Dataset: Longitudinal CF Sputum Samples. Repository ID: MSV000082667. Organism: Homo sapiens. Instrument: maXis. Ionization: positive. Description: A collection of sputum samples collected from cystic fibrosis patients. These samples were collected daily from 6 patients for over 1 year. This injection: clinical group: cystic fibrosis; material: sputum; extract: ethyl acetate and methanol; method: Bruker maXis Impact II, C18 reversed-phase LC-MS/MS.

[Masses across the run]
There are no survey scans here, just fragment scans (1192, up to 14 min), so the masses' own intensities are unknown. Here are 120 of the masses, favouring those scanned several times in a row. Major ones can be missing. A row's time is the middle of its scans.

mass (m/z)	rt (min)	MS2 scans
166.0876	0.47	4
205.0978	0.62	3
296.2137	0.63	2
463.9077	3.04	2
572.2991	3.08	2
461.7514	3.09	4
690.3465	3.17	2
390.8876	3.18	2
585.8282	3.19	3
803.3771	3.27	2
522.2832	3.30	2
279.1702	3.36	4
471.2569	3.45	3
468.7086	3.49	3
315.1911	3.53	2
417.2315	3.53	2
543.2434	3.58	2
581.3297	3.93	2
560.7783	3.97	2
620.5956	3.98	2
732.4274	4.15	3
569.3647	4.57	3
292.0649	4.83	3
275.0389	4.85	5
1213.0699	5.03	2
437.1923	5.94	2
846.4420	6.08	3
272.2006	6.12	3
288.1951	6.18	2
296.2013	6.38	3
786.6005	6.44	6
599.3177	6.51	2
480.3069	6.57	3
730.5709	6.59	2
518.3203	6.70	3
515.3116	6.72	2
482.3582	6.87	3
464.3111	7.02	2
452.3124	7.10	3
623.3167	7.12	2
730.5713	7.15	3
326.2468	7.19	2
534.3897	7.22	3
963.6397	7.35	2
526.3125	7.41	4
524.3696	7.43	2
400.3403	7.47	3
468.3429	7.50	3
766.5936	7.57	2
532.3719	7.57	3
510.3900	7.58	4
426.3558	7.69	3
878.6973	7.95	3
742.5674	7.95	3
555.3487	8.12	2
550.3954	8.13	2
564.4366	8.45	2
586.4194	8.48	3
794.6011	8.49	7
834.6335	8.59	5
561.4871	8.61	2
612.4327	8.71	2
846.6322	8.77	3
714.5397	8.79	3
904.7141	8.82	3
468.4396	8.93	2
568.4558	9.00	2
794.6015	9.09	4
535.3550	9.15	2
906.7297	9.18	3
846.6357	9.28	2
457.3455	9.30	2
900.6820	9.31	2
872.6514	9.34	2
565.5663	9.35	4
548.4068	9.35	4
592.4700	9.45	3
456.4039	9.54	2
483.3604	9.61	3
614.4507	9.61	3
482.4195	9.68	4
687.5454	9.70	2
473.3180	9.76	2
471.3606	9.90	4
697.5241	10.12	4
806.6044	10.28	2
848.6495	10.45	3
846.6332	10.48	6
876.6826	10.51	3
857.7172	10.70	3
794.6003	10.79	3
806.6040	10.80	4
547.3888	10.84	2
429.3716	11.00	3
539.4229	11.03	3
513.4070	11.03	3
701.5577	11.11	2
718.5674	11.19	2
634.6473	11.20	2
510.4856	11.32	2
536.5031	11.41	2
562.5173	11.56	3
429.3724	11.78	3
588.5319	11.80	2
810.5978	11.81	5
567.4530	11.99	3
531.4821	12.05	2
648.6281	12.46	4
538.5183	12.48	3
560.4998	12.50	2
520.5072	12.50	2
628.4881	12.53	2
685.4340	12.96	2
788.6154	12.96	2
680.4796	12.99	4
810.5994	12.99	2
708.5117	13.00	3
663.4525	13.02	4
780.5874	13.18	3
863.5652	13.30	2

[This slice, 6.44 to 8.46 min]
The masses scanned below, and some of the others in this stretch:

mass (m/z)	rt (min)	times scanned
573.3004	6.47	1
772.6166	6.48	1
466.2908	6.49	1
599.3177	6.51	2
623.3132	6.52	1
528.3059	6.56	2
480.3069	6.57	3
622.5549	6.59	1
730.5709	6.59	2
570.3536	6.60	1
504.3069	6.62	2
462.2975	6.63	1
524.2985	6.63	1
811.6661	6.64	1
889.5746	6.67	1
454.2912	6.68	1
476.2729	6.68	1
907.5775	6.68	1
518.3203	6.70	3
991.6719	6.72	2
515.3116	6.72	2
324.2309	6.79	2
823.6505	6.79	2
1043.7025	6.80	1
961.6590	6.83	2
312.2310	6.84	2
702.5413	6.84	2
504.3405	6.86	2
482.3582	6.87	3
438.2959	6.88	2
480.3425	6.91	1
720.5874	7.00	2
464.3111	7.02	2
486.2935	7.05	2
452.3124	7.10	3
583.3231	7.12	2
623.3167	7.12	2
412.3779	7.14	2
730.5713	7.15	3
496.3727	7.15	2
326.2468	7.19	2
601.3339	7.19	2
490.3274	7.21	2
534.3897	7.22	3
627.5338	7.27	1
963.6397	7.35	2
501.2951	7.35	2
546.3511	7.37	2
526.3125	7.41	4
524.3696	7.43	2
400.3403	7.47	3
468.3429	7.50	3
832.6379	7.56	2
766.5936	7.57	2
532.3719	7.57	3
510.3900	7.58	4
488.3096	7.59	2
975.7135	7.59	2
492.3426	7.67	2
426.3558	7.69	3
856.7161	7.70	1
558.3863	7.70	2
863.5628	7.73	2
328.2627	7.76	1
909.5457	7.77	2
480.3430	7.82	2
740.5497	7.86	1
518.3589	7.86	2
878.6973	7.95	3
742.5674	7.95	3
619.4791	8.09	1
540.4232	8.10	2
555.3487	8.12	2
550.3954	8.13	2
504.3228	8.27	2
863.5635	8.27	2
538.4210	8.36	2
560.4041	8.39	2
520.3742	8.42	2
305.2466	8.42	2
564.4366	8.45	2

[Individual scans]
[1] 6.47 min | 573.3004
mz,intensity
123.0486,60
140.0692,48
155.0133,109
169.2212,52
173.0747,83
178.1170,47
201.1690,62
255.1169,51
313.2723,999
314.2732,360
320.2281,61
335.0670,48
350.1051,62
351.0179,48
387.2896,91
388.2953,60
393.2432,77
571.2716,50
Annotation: Tentatively the lipid LPI 16:0 (C25H49O12P, [M+H]+). This scan alone may not settle the call. Confidence 0.58.
Peak formulas, by exact mass:
  255.1169 C20H15+
  313.2723 C19H37O3+
  393.2432 C19H38O6P+

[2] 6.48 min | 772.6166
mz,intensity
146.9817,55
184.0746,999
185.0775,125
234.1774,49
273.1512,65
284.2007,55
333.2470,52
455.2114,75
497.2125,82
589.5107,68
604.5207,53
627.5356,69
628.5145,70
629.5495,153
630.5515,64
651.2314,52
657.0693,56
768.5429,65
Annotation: Probably PC O-36:2, C44H86NO7P, as [M+H]+. Confidence 0.75.
Peak formulas, by exact mass:
  627.5356 C41H71O4+
  629.5495 C41H73O4+

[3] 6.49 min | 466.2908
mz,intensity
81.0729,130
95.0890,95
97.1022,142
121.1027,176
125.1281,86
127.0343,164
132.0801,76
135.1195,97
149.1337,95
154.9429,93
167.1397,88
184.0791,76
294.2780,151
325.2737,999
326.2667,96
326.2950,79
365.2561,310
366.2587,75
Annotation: Ion formula C22H45NO7P+; adduct and structure open. Confidence 0.99. Likely class: Glycerophospholipids.
Peak formulas, by exact mass:
  97.1022 C7H13+
  132.0801 C9H10N+
  149.1337 C11H17+
  294.2780 C19H36NO+
  325.2737 C20H37O3+

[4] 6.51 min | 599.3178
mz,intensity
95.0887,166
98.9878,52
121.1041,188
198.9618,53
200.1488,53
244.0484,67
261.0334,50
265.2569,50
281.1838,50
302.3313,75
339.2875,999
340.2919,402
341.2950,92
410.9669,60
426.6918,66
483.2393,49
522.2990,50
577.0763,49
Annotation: Tentatively the lipid LPI 18:1 (C27H51O12P, [M+H]+). This scan alone may not settle the call. Confidence 0.69.
Peak formulas, by exact mass:
  339.2875 C21H39O3+
  483.2393 C21H40O10P+

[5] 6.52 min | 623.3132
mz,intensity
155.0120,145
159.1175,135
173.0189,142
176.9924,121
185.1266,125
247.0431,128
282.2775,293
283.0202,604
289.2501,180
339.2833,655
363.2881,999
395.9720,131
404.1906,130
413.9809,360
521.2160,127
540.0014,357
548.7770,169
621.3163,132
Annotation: Tentative composition C29H52O12P+. This scan alone may not settle the call.

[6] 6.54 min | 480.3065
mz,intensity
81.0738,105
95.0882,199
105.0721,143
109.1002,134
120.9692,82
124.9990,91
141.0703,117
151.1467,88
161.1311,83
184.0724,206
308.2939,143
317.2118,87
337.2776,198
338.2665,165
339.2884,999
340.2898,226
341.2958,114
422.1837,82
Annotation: Ion formula C23H47NO7P+; adduct and structure open. Confidence 0.99. Likely class: Glycerophospholipids.
Peak formulas, by exact mass:
  120.9692 C2H2O4P+
  124.9990 C2H6O4P+
  141.0703 C11H9+
  308.2939 C20H38NO+
  317.2118 C20H29O3+
  339.2884 C21H39O3+

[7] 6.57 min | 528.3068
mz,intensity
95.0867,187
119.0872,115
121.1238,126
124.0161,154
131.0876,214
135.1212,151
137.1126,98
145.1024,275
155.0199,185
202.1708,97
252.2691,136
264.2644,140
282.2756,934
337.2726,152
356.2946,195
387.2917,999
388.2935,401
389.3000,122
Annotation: Lipid: LPE 22:5 (C27H46NO7P, [M+H]+).
Peak formulas, by exact mass:
  95.0867 C7H11+
  124.0161 C2H7NO3P+
  145.1024 C11H13+
  252.2691 C17H34N+
  337.2726 C21H37O3+
  356.2946 C24H38NO+
  387.2917 C25H39O3+

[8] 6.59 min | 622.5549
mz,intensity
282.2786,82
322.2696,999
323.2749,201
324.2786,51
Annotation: Tentative composition C42H72NO2+. This scan alone may not settle the call. Much of the strong signal is not assigned to this ion.

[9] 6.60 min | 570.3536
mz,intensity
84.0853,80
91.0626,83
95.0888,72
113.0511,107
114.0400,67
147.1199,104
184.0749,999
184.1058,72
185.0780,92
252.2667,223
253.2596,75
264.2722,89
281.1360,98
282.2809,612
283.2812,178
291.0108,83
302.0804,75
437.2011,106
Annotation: Tentatively the lipid LPC 22:5 (C30H52NO7P, [M+H]+). Confidence 0.58.
Peak formulas, by exact mass:
  282.2809 C18H36NO+

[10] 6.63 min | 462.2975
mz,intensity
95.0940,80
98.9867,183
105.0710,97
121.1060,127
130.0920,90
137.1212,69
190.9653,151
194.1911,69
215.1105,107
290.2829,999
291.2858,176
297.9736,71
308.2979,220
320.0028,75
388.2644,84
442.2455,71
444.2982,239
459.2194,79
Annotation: Ion formula C23H45NO6P+; adduct and structure open. Confidence 0.94. Likely class: Glycerophospholipids. This scan alone may not settle the call.
Peak formulas, by exact mass:
  105.0710 C8H9+
  194.1911 C13H24N+
  290.2829 C20H36N+

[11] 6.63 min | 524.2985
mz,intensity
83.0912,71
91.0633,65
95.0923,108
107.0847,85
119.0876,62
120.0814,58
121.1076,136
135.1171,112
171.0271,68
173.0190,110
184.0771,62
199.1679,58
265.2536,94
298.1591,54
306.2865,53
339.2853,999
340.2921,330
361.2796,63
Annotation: Ion formula C24H47NO9P+; adduct and structure open. This scan alone may not settle the call.

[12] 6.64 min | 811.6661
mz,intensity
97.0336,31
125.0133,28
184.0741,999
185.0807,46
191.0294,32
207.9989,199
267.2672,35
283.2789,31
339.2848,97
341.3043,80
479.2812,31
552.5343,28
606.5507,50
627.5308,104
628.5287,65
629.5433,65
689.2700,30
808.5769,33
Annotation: Lipid: SM 42:3;O2 (C47H91N2O6P, [M+H]+).
Peak formulas, by exact mass:
  341.3043 C21H41O3+

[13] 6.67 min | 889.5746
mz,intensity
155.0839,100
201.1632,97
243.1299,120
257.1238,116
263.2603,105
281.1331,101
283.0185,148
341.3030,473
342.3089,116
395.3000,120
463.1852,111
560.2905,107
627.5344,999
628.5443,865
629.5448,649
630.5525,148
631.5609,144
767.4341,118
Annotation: Probably PI 38:3, C47H85O13P, as [M+H]+. Confidence 0.75.
Peak formulas, by exact mass:
  155.0839 C5H16O3P+
  201.1632 C15H21+
  257.1238 C9H21O8+
  281.1331 C22H17+
  395.3000 C20H43O7+
  627.5344 C41H71O4+
  628.5443 C41H72O4+•

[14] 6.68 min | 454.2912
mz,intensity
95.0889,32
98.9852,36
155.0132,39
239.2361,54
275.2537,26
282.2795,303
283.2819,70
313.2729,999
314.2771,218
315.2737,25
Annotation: lysophosphatidylethanolamine; LPE 16:0; C21H44NO7P; [M+H]+.
Peak formulas, by exact mass:
  239.2361 C16H31O+
  282.2795 C18H36NO+
  313.2729 C19H37O3+

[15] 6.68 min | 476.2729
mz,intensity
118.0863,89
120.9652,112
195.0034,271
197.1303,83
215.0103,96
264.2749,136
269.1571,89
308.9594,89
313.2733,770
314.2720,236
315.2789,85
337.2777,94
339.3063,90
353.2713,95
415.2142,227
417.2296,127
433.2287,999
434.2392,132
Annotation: Comes out with scan 14, and the two masses fit one molecule, C21H44NO7P, as [M+H]+ there and [M+Na]+ here. That would make the ion C21H44NNaO7P+.

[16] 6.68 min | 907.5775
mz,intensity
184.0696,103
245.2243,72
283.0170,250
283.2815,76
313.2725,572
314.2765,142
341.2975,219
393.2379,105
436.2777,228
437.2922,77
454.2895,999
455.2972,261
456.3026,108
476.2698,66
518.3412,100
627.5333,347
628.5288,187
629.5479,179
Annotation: Appears at about the same time as scan 14, and the two masses fit one molecule, C21H44NO7P, as [M+H]+ there and [2M+H]+ here. That would make the ion C42H89N2O14P2+.
Peak formulas, by exact mass:
  245.2243 C13H29N2O2+
  313.2725 C19H37O3+
  518.3412 C23H54NO7P2+
  628.5288 C40H70NO4+

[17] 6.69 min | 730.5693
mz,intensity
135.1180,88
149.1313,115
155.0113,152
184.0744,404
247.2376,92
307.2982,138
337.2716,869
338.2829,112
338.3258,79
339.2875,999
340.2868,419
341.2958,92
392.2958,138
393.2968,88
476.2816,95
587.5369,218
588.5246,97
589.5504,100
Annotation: Tentative composition C41H81NO7P+. Confidence 0.84. Likely class: Glycerophospholipids.
Peak formulas, by exact mass:
  135.1180 C10H15+
  155.0113 C3H8O5P+
  307.2982 C21H39O+
  339.2875 C21H39O3+
  340.2868 C20H38NO3+
  392.2958 C27H38NO+
  587.5369 C39H71O3+

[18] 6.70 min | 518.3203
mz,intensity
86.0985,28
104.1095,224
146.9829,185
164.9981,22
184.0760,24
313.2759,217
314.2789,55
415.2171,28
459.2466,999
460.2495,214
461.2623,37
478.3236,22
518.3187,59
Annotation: Lipid LPC 16:0 (C24H50NO7P, [M+Na]+); chains and positions are not fixed. Confidence 0.96.
Peak formulas, by exact mass:
  146.9829 C2H5NaO4P+
  313.2759 C19H37O3+
  459.2466 C21H41NaO7P+ loss of C3H9N
  518.3187 precursor

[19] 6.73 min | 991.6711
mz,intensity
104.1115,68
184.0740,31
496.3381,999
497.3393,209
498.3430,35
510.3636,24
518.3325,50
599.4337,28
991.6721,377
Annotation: Elutes with scan 18, and the two masses fit one molecule, C24H50NO7P, as [M+Na]+ there and [2M+H]+ here. The ion is then C48H101N2O14P2+.
Peak formulas, by exact mass:
  496.3381 C24H51NO7P+
  991.6721 precursor

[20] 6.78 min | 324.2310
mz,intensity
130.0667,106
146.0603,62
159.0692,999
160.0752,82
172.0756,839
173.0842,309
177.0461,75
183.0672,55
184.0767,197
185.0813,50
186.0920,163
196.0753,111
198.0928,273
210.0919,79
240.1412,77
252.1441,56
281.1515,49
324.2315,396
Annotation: Ion formula C22H30NO+; adduct and structure open. Confidence 0.97. Likely class: Quinolines and derivatives. This scan alone may not settle the call.
Peak formulas, by exact mass:
  146.0603 C9H8NO+
  159.0692 C10H9NO+•
  172.0756 C11H10NO+
  173.0842 C11H11NO+•
  186.0920 C12H12NO+
  196.0753 C13H10NO+
  198.0928 C13H12NO+
  210.0919 C14H12NO+
  324.2315 precursor

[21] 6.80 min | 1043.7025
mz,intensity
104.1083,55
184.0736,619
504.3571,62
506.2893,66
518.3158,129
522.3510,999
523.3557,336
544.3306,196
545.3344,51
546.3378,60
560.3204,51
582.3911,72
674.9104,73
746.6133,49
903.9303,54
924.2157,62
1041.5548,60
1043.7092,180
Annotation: Ion formula C52H105N2O14P2+; adduct and structure open. This scan alone may not settle the call. Much of the strong signal is not assigned to this ion.

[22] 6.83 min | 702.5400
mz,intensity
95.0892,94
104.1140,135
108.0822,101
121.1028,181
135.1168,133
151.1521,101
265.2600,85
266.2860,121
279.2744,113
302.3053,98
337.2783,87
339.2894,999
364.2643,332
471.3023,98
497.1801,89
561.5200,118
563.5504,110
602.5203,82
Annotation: Likely formula C39H76NO7P ([M+H]+, ion C39H77NO7P+). Confidence 0.84.
Peak formulas, by exact mass:
  135.1168 C10H15+
  266.2860 C18H36N+
  302.3053 C18H40NO2+
  339.2894 C21H39O3+
  364.2643 C25H34NO+

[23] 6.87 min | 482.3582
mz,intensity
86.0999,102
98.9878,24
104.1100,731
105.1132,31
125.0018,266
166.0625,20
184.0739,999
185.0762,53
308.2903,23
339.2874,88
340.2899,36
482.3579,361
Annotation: Lipid LPC O-16:0 (C24H52NO6P, [M+H]+), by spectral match.
Peak formulas, by exact mass:
  166.0625 C5H13NO3P+
  482.3579 precursor

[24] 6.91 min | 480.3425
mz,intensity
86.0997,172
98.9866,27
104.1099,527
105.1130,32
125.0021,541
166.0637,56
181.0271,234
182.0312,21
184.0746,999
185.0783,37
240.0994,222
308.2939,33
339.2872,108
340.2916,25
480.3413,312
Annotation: Ion formula C24H51NO6P+; adduct and structure open. Confidence 1.00. Likely class: Glycerophospholipids.
Peak formulas, by exact mass:
  166.0637 C5H13NO3P+
  181.0271 C5H10O5P+
  240.0994 C8H19NO5P+
  480.3413 precursor

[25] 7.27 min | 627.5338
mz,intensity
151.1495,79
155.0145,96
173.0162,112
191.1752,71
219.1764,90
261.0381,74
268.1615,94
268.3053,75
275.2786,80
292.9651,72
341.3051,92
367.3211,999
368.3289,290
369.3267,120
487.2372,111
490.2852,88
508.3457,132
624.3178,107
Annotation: Tentative composition C41H71O4+.
Peak formulas, by exact mass:
  341.3051 C21H41O3+
  367.3211 C23H43O3+

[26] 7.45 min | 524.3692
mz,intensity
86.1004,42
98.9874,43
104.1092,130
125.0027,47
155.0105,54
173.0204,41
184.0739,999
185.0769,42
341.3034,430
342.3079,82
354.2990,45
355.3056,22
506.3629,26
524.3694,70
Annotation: C26H54NO7P, [M+H]+: LPC 18:0 or an isomer (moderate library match). (lysophosphatidylcholine).
Peak formulas, by exact mass:
  341.3034 C21H41O3+
  506.3629 C26H53NO6P+ loss of H2O
  524.3694 precursor

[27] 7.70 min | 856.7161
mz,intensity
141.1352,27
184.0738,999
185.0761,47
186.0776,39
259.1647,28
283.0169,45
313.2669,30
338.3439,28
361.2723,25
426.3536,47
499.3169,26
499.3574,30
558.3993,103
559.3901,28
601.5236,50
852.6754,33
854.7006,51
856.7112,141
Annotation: [M+H]+ of PC O-42:2, C50H98NO7P (rule-based lipid annotation). Sum composition; the individual chains are not resolved.

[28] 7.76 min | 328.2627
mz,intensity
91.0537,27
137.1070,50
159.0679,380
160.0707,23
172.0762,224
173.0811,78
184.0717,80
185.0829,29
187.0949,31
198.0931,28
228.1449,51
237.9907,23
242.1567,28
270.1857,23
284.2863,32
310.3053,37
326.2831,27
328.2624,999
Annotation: Ion formula C22H34NO+; adduct and structure open. This scan alone may not settle the call. Confidence 0.91.
Ranked candidates for C22H33NO [M+H]+:
  0.28 2-Tridecyl-1H-quinolin-4-one, CCCCCCCCCCCCCc1cc(=O)c2ccccc2[nH]1
  0.72 something else
Peak formulas, by exact mass:
  91.0537 C7H7+
  159.0679 C10H9NO+•
  172.0762 C11H10NO+
  270.1857 C18H24NO+ loss of C4H10
  328.2624 precursor

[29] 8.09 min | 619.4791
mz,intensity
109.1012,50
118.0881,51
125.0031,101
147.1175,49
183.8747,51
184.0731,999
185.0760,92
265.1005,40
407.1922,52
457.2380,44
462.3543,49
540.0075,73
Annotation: sphingomyelin; SM 28:1;O2; C33H67N2O6P; [M+H]+.
Peak formulas, by exact mass:
  109.1012 C8H13+
  147.1175 C11H15+

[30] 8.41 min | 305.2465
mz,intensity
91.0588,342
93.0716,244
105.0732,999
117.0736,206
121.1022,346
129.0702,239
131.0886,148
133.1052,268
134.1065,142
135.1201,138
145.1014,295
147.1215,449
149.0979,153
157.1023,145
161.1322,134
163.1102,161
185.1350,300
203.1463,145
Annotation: Ion formula C20H33O2+; adduct and structure open. Much of the strong signal is not assigned to this ion.

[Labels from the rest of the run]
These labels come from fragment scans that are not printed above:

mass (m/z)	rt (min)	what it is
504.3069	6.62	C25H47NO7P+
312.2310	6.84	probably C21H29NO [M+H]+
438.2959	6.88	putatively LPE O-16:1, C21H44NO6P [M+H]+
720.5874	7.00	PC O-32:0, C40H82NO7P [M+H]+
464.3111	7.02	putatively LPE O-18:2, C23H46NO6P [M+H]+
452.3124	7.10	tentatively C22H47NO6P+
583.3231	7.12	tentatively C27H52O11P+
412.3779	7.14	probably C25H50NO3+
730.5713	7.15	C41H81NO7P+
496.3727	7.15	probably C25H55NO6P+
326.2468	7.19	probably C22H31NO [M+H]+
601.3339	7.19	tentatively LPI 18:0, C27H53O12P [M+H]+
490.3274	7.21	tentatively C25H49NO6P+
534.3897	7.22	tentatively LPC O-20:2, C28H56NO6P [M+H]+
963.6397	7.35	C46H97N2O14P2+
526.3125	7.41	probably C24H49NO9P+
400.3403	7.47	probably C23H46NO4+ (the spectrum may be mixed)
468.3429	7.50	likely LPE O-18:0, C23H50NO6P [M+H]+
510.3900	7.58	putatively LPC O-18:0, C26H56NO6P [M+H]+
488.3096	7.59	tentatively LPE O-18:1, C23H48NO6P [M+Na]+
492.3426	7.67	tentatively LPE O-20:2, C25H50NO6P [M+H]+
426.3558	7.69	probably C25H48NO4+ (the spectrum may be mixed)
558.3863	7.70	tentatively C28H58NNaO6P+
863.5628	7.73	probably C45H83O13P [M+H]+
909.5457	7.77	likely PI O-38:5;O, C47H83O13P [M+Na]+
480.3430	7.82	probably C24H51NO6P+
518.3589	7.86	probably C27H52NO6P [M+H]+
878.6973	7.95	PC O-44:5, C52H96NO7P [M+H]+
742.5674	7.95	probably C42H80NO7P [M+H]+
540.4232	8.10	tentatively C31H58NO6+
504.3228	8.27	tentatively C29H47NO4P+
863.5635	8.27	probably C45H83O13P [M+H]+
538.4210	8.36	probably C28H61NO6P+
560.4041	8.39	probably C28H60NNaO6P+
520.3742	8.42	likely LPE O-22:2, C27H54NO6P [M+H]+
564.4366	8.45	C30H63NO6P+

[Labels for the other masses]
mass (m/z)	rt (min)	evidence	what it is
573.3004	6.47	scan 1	tentatively LPI 16:0, C25H49O12P [M+H]+
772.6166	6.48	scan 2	likely PC O-36:2, C44H86NO7P [M+H]+
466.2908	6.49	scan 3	C22H45NO7P+
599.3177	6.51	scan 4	tentatively LPI 18:1, C27H51O12P [M+H]+
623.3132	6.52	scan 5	tentatively C29H52O12P+
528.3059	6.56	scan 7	LPE 22:5, C27H46NO7P [M+H]+
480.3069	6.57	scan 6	C23H47NO7P+
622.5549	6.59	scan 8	tentatively C42H72NO2+ (the spectrum may be mixed)
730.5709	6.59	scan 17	tentatively C41H81NO7P+
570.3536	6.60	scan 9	tentatively LPC 22:5, C30H52NO7P [M+H]+
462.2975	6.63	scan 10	probably C23H45NO6P+
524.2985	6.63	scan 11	probably C24H47NO9P+
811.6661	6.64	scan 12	SM 42:3;O2, C47H91N2O6P [M+H]+
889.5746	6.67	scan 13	likely PI 38:3, C47H85O13P [M+H]+
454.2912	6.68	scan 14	LPE 16:0, C21H44NO7P [M+H]+
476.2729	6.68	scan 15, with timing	probably [M+Na]+ of the molecule that gives 454.2912 (LPE 16:0)
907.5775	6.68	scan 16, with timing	probably [2M+H]+ of the molecule that gives 454.2912 (LPE 16:0)
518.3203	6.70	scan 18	LPC 16:0, C24H50NO7P [M+Na]+
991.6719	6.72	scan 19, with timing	probably [2M+H]+ of the molecule that gives 518.3203 (LPC 16:0)
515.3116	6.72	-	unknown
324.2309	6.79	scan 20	probably C22H30NO+
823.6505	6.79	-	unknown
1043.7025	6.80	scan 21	probably C52H105N2O14P2+ (the spectrum may be mixed)
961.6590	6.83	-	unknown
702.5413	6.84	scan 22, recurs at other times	probably C39H76NO7P [M+H]+ (perhaps background, or a peak's tail)
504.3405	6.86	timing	probably [M+Na]+ of the molecule that gives 482.3582 (putatively LPC O-16:0)
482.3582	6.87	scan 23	putatively LPC O-16:0, C24H52NO6P [M+H]+
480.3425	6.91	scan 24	C24H51NO6P+
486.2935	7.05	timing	probably [M+Na]+ of the molecule that gives 464.3111 (putatively LPE O-18:2)
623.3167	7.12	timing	probably [M+Na]+ of the molecule that gives 601.3339 (tentatively LPI 18:0)
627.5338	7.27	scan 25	tentatively C41H71O4+
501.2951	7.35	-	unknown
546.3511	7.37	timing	probably [M+Na]+ of the molecule that gives 524.3696 (tentatively LPC 18:0 or an isomer)
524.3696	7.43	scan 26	tentatively LPC 18:0 or an isomer, C26H54NO7P [M+H]+
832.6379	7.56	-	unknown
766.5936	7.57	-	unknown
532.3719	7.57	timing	probably [M+Na]+ of the molecule that gives 510.3900 (putatively LPC O-18:0)
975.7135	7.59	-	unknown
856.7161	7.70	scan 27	PC O-42:2, C50H98NO7P [M+H]+
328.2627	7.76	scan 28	probably C22H34NO+
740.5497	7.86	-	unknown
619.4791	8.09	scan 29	SM 28:1;O2, C33H67N2O6P [M+H]+
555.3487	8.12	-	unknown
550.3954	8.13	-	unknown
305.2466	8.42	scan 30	probably C20H33O2+ (the spectrum may be mixed)

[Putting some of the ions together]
- At 6.68 min, 3 masses probably come from one molecule, LPE 16:0 (C21H44NO7P): 454.2912 [M+H]+, 476.2729 [M+Na]+ and 907.5775 [2M+H]+.
- At 6.70 min, 2 masses probably come from one molecule, LPC 16:0 (C24H50NO7P): 518.3203 [M+Na]+ and 991.6719 [2M+H]+.
- At 6.87 min, 2 masses probably come from one molecule, putatively LPC O-16:0 (C24H52NO6P): 482.3582 [M+H]+ and 504.3405 [M+Na]+.
- At 7.02 min, 2 masses probably come from one molecule, putatively LPE O-18:2 (C23H46NO6P): 464.3111 [M+H]+ and 486.2935 [M+Na]+.
- At 7.19 min, 2 masses probably come from one molecule, tentatively LPI 18:0 (C27H53O12P): 601.3339 [M+H]+ and 623.3167 [M+Na]+.
- At 7.43 min, 2 masses probably come from one molecule, tentatively LPC 18:0 or an isomer (C26H54NO7P): 524.3696 [M+H]+ and 546.3511 [M+Na]+.
- At 7.58 min, 2 masses probably come from one molecule, putatively LPC O-18:0 (C26H56NO6P): 510.3900 [M+H]+ and 532.3719 [M+Na]+.